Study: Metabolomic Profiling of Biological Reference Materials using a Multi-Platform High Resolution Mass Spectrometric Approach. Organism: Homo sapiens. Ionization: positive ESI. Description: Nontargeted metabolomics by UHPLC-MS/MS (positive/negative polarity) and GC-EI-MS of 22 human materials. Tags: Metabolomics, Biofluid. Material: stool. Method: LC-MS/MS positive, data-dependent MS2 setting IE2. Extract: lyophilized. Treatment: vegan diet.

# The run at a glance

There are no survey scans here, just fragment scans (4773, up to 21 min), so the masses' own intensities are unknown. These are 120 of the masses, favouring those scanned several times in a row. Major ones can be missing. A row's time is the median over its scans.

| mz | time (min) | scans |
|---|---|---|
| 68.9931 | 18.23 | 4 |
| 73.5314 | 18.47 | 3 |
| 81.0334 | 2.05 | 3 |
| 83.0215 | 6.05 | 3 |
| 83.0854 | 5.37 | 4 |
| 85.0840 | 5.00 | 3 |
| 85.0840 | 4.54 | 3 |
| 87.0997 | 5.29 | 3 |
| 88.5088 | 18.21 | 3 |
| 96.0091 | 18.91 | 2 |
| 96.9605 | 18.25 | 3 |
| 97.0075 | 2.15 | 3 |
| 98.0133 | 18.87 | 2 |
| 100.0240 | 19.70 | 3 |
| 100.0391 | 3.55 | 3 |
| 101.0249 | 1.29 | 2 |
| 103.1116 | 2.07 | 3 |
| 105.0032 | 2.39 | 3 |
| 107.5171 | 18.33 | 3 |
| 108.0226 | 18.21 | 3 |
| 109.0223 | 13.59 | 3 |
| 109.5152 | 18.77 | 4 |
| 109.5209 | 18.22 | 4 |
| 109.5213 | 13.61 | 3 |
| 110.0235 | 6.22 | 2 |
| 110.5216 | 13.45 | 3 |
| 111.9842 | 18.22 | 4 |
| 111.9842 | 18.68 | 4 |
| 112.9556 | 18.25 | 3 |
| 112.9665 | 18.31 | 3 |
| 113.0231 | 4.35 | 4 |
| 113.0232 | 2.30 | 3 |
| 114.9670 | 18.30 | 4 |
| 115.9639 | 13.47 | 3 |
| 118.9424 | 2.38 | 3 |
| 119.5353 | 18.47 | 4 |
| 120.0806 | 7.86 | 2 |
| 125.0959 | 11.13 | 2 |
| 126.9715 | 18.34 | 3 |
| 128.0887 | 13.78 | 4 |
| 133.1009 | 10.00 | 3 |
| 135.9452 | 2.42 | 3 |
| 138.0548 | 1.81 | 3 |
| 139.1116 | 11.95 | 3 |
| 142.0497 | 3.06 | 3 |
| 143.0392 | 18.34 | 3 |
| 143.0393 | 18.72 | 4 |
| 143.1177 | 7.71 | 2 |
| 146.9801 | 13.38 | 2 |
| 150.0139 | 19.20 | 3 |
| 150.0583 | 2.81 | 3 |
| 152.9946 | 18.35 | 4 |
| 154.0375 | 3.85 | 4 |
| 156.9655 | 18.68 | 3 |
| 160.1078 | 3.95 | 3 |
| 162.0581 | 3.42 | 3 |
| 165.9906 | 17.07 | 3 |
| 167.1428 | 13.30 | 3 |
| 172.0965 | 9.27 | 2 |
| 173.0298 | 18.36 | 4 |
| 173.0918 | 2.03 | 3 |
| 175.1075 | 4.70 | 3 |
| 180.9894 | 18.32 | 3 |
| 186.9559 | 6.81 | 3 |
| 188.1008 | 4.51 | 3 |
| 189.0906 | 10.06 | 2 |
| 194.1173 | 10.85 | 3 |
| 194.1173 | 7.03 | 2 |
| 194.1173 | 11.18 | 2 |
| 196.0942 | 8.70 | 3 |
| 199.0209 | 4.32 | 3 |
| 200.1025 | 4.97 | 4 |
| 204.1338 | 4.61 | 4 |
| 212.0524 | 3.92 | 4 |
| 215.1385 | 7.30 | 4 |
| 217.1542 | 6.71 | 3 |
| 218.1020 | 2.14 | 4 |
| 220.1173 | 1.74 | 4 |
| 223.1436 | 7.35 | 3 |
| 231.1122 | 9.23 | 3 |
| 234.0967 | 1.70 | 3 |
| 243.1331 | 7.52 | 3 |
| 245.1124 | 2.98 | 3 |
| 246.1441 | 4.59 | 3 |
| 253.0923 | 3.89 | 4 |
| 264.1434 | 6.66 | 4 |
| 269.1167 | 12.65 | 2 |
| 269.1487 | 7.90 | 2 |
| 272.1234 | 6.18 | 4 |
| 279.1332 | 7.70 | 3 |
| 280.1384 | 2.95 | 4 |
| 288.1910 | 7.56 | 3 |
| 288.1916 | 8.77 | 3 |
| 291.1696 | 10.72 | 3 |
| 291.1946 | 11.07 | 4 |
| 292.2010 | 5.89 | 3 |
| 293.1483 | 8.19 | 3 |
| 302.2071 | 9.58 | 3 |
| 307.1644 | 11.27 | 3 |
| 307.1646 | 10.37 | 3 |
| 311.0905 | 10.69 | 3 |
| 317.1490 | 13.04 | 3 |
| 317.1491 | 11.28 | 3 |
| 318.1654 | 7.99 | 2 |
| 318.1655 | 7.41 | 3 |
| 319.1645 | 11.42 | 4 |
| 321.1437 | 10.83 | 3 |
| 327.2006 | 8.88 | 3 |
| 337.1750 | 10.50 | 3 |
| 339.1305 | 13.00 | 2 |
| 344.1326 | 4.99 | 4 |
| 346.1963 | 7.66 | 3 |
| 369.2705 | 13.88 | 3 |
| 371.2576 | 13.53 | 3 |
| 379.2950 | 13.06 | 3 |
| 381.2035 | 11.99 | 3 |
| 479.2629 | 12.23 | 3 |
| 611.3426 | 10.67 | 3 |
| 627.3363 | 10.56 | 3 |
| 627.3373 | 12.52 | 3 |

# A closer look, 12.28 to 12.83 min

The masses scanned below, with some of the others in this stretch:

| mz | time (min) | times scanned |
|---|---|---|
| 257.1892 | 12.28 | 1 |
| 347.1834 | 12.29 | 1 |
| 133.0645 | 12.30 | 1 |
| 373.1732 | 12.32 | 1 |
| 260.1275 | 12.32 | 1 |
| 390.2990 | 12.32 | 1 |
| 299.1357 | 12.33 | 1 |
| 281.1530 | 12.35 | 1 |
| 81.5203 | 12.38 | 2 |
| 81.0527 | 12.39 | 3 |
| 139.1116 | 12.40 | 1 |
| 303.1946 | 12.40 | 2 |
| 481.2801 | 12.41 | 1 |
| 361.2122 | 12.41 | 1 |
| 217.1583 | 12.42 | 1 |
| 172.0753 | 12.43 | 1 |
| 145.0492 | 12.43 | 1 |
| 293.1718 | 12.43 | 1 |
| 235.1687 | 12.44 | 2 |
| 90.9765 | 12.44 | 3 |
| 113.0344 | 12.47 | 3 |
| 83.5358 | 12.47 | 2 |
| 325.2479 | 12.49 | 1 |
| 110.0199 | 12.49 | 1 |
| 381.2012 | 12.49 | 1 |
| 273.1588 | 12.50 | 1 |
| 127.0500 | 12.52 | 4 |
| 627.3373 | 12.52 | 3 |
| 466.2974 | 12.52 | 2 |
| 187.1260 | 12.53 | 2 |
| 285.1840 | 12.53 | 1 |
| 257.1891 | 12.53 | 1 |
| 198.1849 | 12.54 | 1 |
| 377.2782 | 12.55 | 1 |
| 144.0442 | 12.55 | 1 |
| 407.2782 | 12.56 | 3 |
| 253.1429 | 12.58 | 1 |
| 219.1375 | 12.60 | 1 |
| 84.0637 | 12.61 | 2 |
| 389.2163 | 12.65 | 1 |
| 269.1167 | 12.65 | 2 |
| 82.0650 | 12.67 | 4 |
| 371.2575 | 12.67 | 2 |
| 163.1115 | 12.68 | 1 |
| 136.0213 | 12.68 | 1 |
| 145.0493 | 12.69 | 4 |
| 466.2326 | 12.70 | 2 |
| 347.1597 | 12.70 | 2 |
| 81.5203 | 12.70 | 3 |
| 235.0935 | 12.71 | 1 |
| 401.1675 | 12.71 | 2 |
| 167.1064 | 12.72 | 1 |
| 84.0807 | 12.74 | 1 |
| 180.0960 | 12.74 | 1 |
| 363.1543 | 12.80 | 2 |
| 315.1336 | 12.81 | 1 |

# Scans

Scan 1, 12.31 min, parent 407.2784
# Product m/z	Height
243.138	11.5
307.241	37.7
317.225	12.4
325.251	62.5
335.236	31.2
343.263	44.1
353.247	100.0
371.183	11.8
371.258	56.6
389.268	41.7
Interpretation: Level 3: C24H38O5 | [M+H]+ | 3-alpha-7-beta-12-keto or isomer | C(CC(=O)O)C(C)C1CCC2C3C(O)CC4CC(O)CCC4(C)C3CC(=O)C12C.
Assigned peaks: 307.241 C23H31+; 317.225 C24H29+; 325.251 C23H33O+; 335.236 C24H31O+; 343.263 C23H35O2+ (CH2O2 + H2O lost); 353.247 C24H33O2+ (3 H2O lost); 371.258 C24H35O3+ (2 H2O lost); 389.268 C24H37O4+ (H2O lost)

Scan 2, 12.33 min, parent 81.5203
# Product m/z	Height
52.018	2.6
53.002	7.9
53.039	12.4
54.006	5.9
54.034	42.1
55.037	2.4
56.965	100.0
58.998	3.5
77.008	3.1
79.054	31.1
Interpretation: Formula: undetermined. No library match.

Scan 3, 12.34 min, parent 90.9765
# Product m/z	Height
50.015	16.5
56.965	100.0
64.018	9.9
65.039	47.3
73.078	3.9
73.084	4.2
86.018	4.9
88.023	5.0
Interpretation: Formula: undetermined. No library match.

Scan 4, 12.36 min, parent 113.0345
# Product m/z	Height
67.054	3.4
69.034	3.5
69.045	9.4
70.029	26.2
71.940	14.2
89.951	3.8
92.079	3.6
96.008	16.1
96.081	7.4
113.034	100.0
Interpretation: [M+H]+ of C4H4N2O2; best candidate, uncertain: Uracil, O=c1cc[nH]c(=O)[nH]1.
Assigned peaks: 69.045 C3H5N2+ (CO2 lost); 70.029 C3H4NO+ (HNCO lost); 96.008 C4H2NO2+ (NH3 lost); 113.034 C4H5N2O2+ precursor
Ranked candidates for C4H4N2O2 [M+H]+: 63% Uracil, O=c1cc[nH]c(=O)[nH]1; 37% something else

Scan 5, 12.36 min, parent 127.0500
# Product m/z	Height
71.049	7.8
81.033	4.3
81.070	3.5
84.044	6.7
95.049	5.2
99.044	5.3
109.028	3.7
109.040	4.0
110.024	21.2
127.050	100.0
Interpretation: Likely Thymine, Cc1cnc(O)nc1O (C5H6N2O2, [M+H]+). Class: Diazines.
Assigned peaks: 71.049 C4H7O+ (CN2O lost); 84.044 C4H6NO+ (HNCO lost); 109.040 C5H5N2O+ (H2O lost); 110.024 C5H4NO2+ (NH3 lost); 127.050 C5H7N2O2+ precursor
Ranked candidates for C5H6N2O2 [M+H]+: 86% Thymine, Cc1cnc(O)nc1O; 14% something else

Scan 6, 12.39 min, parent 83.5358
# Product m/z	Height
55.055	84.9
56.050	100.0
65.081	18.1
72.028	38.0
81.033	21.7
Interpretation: Formula: undetermined. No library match.

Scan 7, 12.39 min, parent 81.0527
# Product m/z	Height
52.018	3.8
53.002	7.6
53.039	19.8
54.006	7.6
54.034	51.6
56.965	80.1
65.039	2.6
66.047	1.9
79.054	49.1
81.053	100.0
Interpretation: Formula: undetermined. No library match.

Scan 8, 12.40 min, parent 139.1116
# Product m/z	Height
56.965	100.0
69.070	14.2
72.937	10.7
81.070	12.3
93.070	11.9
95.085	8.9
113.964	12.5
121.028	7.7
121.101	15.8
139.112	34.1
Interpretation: Ion formula C9H15O+; adduct and structure open. Much of the strong signal is not assigned to this ion.

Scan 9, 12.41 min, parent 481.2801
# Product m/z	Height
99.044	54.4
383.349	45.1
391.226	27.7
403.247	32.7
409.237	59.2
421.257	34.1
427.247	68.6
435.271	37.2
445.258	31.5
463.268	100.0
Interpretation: C26H41O8+; most likely C26H40O8 as [M+H]+. No structure assigned.
Assigned peaks: 99.044 C5H7O2+; 391.226 C26H31O3+; 403.247 C24H35O5+ (C2H6O3 lost); 409.237 C26H33O4+; 421.257 C24H37O6+ (C2H4O2 lost); 427.247 C26H35O5+ (3 H2O lost); 445.258 C26H37O6+ (2 H2O lost); 463.268 C26H39O7+ (H2O lost)

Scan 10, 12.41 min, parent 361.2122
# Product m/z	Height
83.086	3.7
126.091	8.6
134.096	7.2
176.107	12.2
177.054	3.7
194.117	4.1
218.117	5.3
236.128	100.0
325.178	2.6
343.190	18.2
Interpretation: Small ions: 134.096 C9H12N+, 126.091 C7H12NO+. Tentative formulas, best first: C20H29N2O4+, score 0.14. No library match.

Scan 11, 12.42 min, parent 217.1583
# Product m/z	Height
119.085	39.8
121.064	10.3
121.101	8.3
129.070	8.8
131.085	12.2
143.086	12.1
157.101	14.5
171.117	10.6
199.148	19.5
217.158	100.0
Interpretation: Ion formula C15H21O+; adduct and structure open.
Assigned peaks: 119.085 C9H11+ (C6H10O lost); 121.064 C8H9O+ (C7H12 lost); 121.101 C9H13+ (C6H8O lost); 129.070 C10H9+ (C5H12O lost); 131.085 C10H11+ (C5H10O lost); 143.086 C11H11+ (C4H10O lost); 157.101 C12H13+ (C3H8O lost); 171.117 C13H15+ (C2H6O lost); 199.148 C15H19+ (H2O lost); 217.158 C15H21O+ precursor

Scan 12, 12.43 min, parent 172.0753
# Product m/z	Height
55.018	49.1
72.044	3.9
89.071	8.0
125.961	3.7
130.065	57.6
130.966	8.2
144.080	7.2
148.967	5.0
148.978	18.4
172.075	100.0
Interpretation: [M+H-H2O]+ of C11H11NO2; best candidate, uncertain: Indole-3-propionic acid, O=C(O)CCc1c[nH]c2ccccc12.
Assigned peaks: 55.018 C3H3O+ (C8H7N lost); 72.044 C3H6NO+ (C8H4 lost); 130.065 C9H8N+ (C2H2O lost); 144.080 C10H10N+ (CO lost); 172.075 C11H10NO+ precursor
Ranked candidates for C11H11NO2 [M+H-H2O]+: 54% Indole-3-propionic acid, O=C(O)CCc1c[nH]c2ccccc12; 46% something else

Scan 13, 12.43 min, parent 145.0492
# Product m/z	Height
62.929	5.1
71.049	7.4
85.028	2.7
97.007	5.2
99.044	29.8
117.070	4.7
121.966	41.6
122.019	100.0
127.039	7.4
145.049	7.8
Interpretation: Ion formula C6H9O4+; adduct and structure open. Much of the strong signal is not assigned to this ion.

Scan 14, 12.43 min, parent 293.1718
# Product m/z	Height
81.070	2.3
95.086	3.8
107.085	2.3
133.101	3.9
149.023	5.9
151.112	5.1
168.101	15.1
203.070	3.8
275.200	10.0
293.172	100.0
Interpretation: Ion formula probably C15H26NaO4+. This scan alone may not settle the call.

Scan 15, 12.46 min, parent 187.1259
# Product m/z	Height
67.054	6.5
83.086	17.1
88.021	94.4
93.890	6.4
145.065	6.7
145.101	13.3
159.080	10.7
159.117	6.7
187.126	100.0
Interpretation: [M+H]+ of C9H18N2S; best candidate, uncertain: 3-cyclohexyl-1,1-dimethylthiourea, CN(C)C(=S)NC1CCCCC1.
Assigned peaks: 67.054 C5H7+ (C4H12N2S lost); 83.086 C6H11+ (C3H8N2S lost); 88.021 C3H6NS+ (C6H13N lost); 187.126 C9H19N2S+ precursor
Ranked candidates for C9H18N2S [M+H]+: 53% 3-cyclohexyl-1,1-dimethylthiourea, CN(C)C(=S)NC1CCCCC1; 47% something else

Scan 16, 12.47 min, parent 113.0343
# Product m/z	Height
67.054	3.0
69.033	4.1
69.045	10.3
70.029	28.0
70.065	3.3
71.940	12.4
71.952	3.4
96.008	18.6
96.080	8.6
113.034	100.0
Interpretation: [M+H]+ of C4H4N2O2; best candidate, uncertain: Uracil, O=c1cc[nH]c(=O)[nH]1.
Assigned peaks: 69.045 C3H5N2+ (CO2 lost); 70.029 C3H4NO+ (HNCO lost); 96.008 C4H2NO2+ (NH3 lost); 113.034 C4H5N2O2+ precursor
Ranked candidates for C4H4N2O2 [M+H]+: 63% Uracil, O=c1cc[nH]c(=O)[nH]1; 37% something else

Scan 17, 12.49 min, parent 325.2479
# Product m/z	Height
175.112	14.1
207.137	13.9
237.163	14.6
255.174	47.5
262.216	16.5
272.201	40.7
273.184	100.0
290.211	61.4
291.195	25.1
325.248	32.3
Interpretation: Ion formula probably C18H33N2O3+. This spectrum alone may not be enough to confirm it.
Assigned peaks: 175.112 C12H15O+; 207.137 C13H19O2+ (C5H14N2O lost); 262.216 C17H28NO+ (CH5NO2 lost); 272.201 C18H26NO+ (2 H2O + NH3 lost); 290.211 C18H28NO2+ (H2O + NH3 lost); 325.248 C18H33N2O3+ precursor

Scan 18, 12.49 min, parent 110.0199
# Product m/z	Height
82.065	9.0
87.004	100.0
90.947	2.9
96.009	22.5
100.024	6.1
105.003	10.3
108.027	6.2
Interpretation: Likely inorganic or metal-containing ion.

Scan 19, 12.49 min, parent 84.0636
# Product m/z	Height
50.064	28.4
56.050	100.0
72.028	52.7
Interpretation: C4H7N2+; most likely C4H6N2 as [M+H]+. No structure assigned. What was isolated is the M+1 isotope of that ion.

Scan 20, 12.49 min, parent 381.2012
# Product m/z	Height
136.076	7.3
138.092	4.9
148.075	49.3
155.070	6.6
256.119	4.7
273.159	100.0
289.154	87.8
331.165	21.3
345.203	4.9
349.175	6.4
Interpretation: Tentative formulas, best first: C19H29N2O6+, score 0.60. The first would be C19H28N2O6 as [M+H]+. Under C19H29N2O6+: assigned product ions: 349.175 C18H25N2O5+, 331.165 C18H23N2O4+, 289.154 C16H21N2O3+, 273.159 C16H21N2O2+, 155.070 C8H11O3+, 148.075 C9H10NO+, 138.092 C8H12NO+, 136.076 C8H10NO+. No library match.

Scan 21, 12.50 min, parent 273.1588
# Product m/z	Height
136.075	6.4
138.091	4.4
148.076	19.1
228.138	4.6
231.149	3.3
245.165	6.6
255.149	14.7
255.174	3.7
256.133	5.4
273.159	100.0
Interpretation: The ion is best explained as C16H21N2O2+.
Assigned peaks: 136.075 C8H10NO+ (C8H11NO lost); 138.091 C8H12NO+ (C8H9NO lost); 148.076 C9H10NO+ (C7H11NO lost); 228.138 C15H18NO+ (CH3NO lost); 231.149 C14H19N2O+ (C2H2O lost); 245.165 C15H21N2O+ (CO lost); 255.149 C16H19N2O+ (H2O lost); 256.133 C16H18NO2+ (NH3 lost); 273.159 C16H21N2O2+ precursor

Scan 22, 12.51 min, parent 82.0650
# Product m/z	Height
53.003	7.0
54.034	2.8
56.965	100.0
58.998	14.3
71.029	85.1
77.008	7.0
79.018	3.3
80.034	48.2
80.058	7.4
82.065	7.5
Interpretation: Ion formula C5H8N+; adduct and structure open. Another ion of the same compound would help confirm this. Much of the strong signal is not assigned to this ion.

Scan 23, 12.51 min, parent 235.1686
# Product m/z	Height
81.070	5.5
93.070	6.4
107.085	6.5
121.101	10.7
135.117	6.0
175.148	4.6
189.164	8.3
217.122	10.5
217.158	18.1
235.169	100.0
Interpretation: [M+H]+ of C15H22O2; best candidate, uncertain: Valerenic acid, CC(=CC1CCC(C)C2CCC(C)=C12)C(=O)O. Class: Fatty Acyls.
Assigned peaks: 81.070 C6H9+ (C9H14O2 lost); 93.070 C7H9+ (C8H14O2 lost); 107.085 C8H11+ (C7H12O2 lost); 121.101 C9H13+ (C6H10O2 lost); 135.117 C10H15+ (C5H8O2 lost); 175.148 C13H19+ (C2H4O2 lost); 189.164 C14H21+ (CH2O2 lost); 217.158 C15H21O+ (H2O lost); 235.169 C15H23O2+ precursor
Ranked candidates for C15H22O2 [M+H]+: 62% Valerenic acid, CC(=CC1CCC(C)C2CCC(C)=C12)C(=O)O; 38% something else

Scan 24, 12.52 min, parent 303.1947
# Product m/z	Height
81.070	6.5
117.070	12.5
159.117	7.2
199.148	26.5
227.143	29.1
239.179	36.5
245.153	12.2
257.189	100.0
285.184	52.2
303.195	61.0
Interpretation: Level 3: related to the [M+H-H2O]+ ion of 9-hydroxy-7-(2-hydroxypropan-2-yl)-1,4a-dimethyl-2,3,4,9,10,10a-hexahydrophenanthrene-1-carboxylic acid, CC(C)(O)c1ccc2c(c1)C(O)CC1C(C)(C(=O)O)CCCC21C, with -C (-12.0000 Da). That gives C19H27O3+. Treat the relationship as a lead only.
Assigned peaks: 159.117 C12H15+ (C7H12O3 lost); 199.148 C15H19+ (C4H8O3 lost); 239.179 C18H23+ (CH2O2 + H2O lost); 257.189 C18H25O+ (CH2O2 lost); 285.184 C19H25O2+ (H2O lost); 303.195 C19H27O3+ precursor

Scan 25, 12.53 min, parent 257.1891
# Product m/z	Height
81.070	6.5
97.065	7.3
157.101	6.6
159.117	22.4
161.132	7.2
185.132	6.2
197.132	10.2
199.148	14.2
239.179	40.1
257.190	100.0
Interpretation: Ion formula C18H25O+; adduct and structure open.
Assigned peaks: 81.070 C6H9+ (C12H16O lost); 97.065 C6H9O+ (C12H16 lost); 157.101 C12H13+ (C6H12O lost); 159.117 C12H15+ (C6H10O lost); 161.132 C12H17+ (C6H8O lost); 185.132 C14H17+ (C4H8O lost); 197.132 C15H17+ (C3H8O lost); 199.148 C15H19+ (C3H6O lost); 239.179 C18H23+ (H2O lost); 257.190 C18H25O+ precursor

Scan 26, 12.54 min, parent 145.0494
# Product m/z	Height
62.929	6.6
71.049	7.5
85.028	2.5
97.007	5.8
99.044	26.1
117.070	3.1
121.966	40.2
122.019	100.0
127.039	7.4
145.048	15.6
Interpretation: Ion formula C6H9O4+; adduct and structure open. Much of the strong signal is not assigned to this ion.

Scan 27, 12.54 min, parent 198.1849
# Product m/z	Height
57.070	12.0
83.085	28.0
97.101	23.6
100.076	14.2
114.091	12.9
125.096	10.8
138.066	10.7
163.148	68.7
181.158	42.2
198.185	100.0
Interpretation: Ion formula C12H24NO+; adduct and structure open. Class: Fatty Acyls.
Assigned peaks: 57.070 C4H9+ (C8H15NO lost); 83.085 C6H11+ (C6H13NO lost); 97.101 C7H13+ (C5H11NO lost); 100.076 C5H10NO+ (C7H14 lost); 114.091 C6H12NO+ (C6H12 lost); 125.096 C8H13O+ (C4H11N lost); 163.148 C12H19+ (H2O + NH3 lost); 181.158 C12H21O+ (NH3 lost); 198.185 C12H24NO+ precursor

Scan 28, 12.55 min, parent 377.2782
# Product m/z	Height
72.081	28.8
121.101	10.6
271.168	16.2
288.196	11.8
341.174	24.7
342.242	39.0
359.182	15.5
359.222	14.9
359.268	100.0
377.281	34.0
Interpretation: Ion formula probably C22H37N2O3+.
Assigned peaks: 72.081 C4H10N+; 121.101 C9H13+; 288.196 C18H26NO2+ (C4H11NO lost); 342.242 C22H32NO2+ (H2O + NH3 lost); 359.268 C22H35N2O2+ (H2O lost); 377.281 C22H37N2O3+ precursor

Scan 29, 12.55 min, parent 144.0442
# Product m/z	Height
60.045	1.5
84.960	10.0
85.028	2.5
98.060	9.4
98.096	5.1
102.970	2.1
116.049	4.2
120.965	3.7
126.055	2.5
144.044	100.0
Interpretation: Ion formula C9H6NO+; adduct and structure open.

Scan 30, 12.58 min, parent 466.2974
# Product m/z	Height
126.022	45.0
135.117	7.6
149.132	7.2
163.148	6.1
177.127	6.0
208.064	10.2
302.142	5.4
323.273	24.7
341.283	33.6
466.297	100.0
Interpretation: Taurolithocholic acid, C26H45NO5S, [M+H-H2O]+, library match (level 2). SMILES CC(CCC(=O)NCCS(=O)(=O)O)C1CCC2C3CCC4CC(O)CCC4(C)C3CCC12C.
Assigned peaks: 126.022 C2H8NO3S+; 135.117 C10H15+; 149.132 C11H17+; 163.148 C12H19+; 177.127 C12H17O+; 208.064 C7H14NO4S+ (piece *C(C)CCC(=O)NCCS(=O)(=O)O); 302.142 C14H24NO4S+ (C12H20 lost); 323.273 C24H35+; 341.283 C24H37O+ (C2H7NO3S lost); 466.297 C26H44NO4S+ precursor

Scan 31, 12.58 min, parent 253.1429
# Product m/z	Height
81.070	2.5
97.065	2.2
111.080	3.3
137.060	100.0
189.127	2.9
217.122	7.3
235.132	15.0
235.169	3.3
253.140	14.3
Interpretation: C14H21O4+; most likely C14H20O4 as [M+H]+. No structure assigned.
Assigned peaks: 137.060 C8H9O2+ (C6H12O2 lost); 217.122 C14H17O2+ (2 H2O lost); 235.132 C14H19O3+ (H2O lost)
Ranked candidates for C14H20O4 [M+H]+: 8% 7-(3-hydroxy-5-methoxyphenyl)heptanoic acid, COc1cc(O)cc(CCCCCCC(=O)O)c1; 3% COc1cc(CCCCCCC(=O)O)ccc1O (in silico); 89% something else

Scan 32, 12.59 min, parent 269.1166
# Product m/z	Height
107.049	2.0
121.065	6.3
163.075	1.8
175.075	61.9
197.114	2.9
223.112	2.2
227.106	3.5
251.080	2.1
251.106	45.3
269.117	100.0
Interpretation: Ion formula C17H17O3+; adduct and structure open.
Assigned peaks: 121.065 C8H9O+ (C9H8O2 lost); 175.075 C11H11O2+ (C6H6O lost); 227.106 C15H15O2+ (C2H2O lost); 251.106 C17H15O2+ (H2O lost); 269.117 C17H17O3+ precursor

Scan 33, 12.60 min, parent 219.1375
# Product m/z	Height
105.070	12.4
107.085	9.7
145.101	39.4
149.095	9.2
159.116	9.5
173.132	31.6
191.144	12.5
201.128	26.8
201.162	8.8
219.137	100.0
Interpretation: Ion formula C14H19O2+; adduct and structure open.
Assigned peaks: 105.070 C8H9+ (C6H10O2 lost); 107.085 C8H11+ (C6H8O2 lost); 145.101 C11H13+ (C3H6O2 lost); 149.095 C10H13O+ (C4H6O lost); 159.116 C12H15+ (C2H4O2 lost); 173.132 C13H17+ (CH2O2 lost); 191.144 C13H19O+ (CO lost); 201.128 C14H17O+ (H2O lost); 219.137 C14H19O2+ precursor

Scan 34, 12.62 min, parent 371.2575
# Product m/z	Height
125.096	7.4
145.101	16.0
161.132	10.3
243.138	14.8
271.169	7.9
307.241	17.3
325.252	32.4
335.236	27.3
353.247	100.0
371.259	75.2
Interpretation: Ion formula C24H35O3+; adduct and structure open. Class: Steroids and steroid derivatives.
Assigned peaks: 125.096 C8H13O+; 145.101 C11H13+; 161.132 C12H17+; 243.138 C16H19O2+ (C8H16O lost); 271.169 C18H23O2+ (C6H12O lost); 307.241 C23H31+ (CH2O2 + H2O lost); 325.252 C23H33O+ (CH2O2 lost); 335.236 C24H31O+ (2 H2O lost); 353.247 C24H33O2+ (H2O lost); 371.259 C24H35O3+ precursor

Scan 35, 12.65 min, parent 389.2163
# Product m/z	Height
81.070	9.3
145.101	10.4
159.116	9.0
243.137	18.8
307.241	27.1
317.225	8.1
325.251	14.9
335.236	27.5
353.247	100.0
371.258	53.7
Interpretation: Small ions: 159.116 C12H15+, 145.101 C11H13+, 81.070 C6H9+. Formula: undetermined. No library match.

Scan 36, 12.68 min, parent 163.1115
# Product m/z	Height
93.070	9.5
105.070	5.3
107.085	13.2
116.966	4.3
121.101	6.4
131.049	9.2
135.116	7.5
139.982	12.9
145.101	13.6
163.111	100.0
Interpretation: Ion formula C11H15O+; adduct and structure open.
Assigned peaks: 93.070 C7H9+ (C4H6O lost); 105.070 C8H9+ (C3H6O lost); 107.085 C8H11+ (C3H4O lost); 121.101 C9H13+ (C2H2O lost); 135.116 C10H15+ (CO lost); 145.101 C11H13+ (H2O lost); 163.111 C11H15O+ precursor

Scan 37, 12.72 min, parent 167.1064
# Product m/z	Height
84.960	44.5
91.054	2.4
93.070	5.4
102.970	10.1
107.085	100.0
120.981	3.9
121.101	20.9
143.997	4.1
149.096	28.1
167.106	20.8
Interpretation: Ion formula C10H15O2+; adduct and structure open.
Assigned peaks: 93.070 C7H9+ (C3H6O2 lost); 107.085 C8H11+ (C2H4O2 lost); 121.101 C9H13+ (CH2O2 lost); 149.096 C10H13O+ (H2O lost); 167.106 C10H15O2+ precursor

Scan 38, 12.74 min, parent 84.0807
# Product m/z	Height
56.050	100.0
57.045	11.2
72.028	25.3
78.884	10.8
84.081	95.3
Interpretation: C5H10N+; most likely C5H9N as [M+H]+. No structure assigned.
Assigned peaks: 56.050 C3H6N+ (C2H4 lost); 84.081 C5H10N+ precursor
Ranked candidates for C5H9N [M+H]+: 34% Pentanenitrile, CCCCC#N; 7% 2-Methylbutyronitrile, CCC(C)C#N; 4% 1-methyl-1-azaspiro[2.2]pentane, CN1CC12CC2; 55% something else

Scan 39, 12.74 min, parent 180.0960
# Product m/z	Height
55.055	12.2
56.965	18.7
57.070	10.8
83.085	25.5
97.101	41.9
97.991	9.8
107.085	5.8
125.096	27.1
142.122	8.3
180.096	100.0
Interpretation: Small ions: 107.085 C8H11+. Formula: undetermined. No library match.

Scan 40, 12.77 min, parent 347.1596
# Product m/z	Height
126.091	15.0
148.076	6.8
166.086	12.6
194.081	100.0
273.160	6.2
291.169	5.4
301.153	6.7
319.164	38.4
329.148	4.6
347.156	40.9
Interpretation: Ion formula probably C18H23N2O5+.
Assigned peaks: 126.091 C7H12NO+; 148.076 C9H10NO+ (C9H13NO4 lost); 166.086 C9H12NO2+ (C9H11NO3 lost); 194.081 C10H12NO3+ (C8H11NO2 lost); 291.169 C16H23N2O3+ (C2O2 lost); 319.164 C17H23N2O4+ (CO lost); 329.148 C18H21N2O4+ (H2O lost); 347.156 C18H23N2O5+ precursor

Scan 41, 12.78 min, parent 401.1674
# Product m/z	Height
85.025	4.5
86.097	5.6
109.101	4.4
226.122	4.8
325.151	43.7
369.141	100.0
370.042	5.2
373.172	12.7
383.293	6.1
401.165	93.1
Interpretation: Losses from the precursor: CO to 373.172, CH4O to 369.141. Small ions: 86.097 C5H12N+. Tentative formulas, best first: C19H26N2NaO6+, score 0.31. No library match.

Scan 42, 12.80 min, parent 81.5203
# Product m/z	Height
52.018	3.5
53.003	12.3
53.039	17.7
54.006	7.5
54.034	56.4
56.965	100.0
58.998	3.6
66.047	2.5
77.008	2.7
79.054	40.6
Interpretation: Formula: undetermined. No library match.

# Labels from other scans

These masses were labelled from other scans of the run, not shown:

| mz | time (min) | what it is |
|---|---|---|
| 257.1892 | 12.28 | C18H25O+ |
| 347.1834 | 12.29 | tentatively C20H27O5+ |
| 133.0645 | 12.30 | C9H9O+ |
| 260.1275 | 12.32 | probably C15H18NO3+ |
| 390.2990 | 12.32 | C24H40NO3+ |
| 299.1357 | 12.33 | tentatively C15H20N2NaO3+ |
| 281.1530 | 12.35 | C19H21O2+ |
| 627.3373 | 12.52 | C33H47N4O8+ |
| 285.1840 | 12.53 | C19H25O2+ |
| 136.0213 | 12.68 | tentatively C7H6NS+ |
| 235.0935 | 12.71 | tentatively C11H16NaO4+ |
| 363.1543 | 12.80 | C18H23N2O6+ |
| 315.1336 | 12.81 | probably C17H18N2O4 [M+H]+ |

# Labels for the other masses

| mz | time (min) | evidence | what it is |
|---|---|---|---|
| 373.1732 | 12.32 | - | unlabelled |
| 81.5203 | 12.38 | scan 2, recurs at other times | unlabelled (perhaps background, or a peak's tail) |
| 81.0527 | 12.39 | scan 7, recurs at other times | unlabelled (perhaps background, or a peak's tail) |
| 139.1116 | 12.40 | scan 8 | probably C9H15O+ (the spectrum may be mixed) |
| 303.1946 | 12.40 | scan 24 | C19H27O3+ |
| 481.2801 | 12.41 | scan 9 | probably C26H40O8 [M+H]+ |
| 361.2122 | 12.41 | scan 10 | unlabelled |
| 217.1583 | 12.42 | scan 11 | C15H21O+ |
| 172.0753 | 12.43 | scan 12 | tentatively Indole-3-propionic acid, C11H11NO2 [M+H-H2O]+ |
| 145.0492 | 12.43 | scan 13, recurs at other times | probably C6H9O4+ (the spectrum may be mixed) (perhaps background, or a peak's tail) |
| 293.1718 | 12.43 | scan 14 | tentatively C15H26NaO4+ |
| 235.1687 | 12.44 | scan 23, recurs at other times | tentatively Valerenic acid, C15H22O2 [M+H]+ (perhaps background, or a peak's tail) |
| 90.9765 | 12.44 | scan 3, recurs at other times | unlabelled (perhaps background, or a peak's tail) |
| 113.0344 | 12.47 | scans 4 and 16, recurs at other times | tentatively Uracil, C4H4N2O2 [M+H]+ (perhaps background, or a peak's tail) |
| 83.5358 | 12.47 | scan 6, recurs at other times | unlabelled (perhaps background, or a peak's tail) |
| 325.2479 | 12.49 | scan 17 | tentatively C18H33N2O3+ |
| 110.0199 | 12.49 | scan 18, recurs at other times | probably an inorganic or metal-containing ion (perhaps background, or a peak's tail) |
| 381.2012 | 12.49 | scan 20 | unlabelled |
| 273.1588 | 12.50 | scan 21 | C16H21N2O2+ |
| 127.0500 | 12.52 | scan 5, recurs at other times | likely Thymine, C5H6N2O2 [M+H]+ (perhaps background, or a peak's tail) |
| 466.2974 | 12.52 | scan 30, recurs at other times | putatively Taurolithocholic acid, C26H45NO5S [M+H-H2O]+ (perhaps background, or a peak's tail) |
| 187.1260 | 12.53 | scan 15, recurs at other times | tentatively 3-cyclohexyl-1,1-dimethylthiourea, C9H18N2S [M+H]+ (perhaps background, or a peak's tail) |
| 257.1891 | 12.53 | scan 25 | C18H25O+ |
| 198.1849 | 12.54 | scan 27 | C12H24NO+ |
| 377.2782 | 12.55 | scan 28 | tentatively C22H37N2O3+ |
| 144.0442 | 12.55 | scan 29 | probably C9H6NO+ |
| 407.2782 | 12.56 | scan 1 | tentatively 3-alpha-7-beta-12-keto or an isomer, C24H38O5 [M+H]+ |
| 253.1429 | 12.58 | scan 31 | probably C14H20O4 [M+H]+ |
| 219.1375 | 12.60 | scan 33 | C14H19O2+ |
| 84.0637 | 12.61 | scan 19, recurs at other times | perhaps an isotope peak of C4H7N2+ (perhaps background, or a peak's tail) |
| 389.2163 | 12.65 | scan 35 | unlabelled |
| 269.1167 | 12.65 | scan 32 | C17H17O3+ |
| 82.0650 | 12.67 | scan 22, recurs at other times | probably C5H8N+ (the spectrum may be mixed) (perhaps background, or a peak's tail) |
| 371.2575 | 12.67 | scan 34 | C24H35O3+ |
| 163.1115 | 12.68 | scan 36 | C11H15O+ |
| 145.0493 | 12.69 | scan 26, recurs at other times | probably C6H9O4+ (the spectrum may be mixed) (perhaps background, or a peak's tail) |
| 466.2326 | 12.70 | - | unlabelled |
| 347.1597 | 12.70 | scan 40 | tentatively C18H23N2O5+ |
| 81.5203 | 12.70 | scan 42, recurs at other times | unlabelled (perhaps background, or a peak's tail) |
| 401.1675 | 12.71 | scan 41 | unlabelled |
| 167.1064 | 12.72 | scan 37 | C10H15O2+ |
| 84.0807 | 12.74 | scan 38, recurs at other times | probably C5H9N [M+H]+ (perhaps background, or a peak's tail) |
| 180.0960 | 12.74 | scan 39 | unlabelled |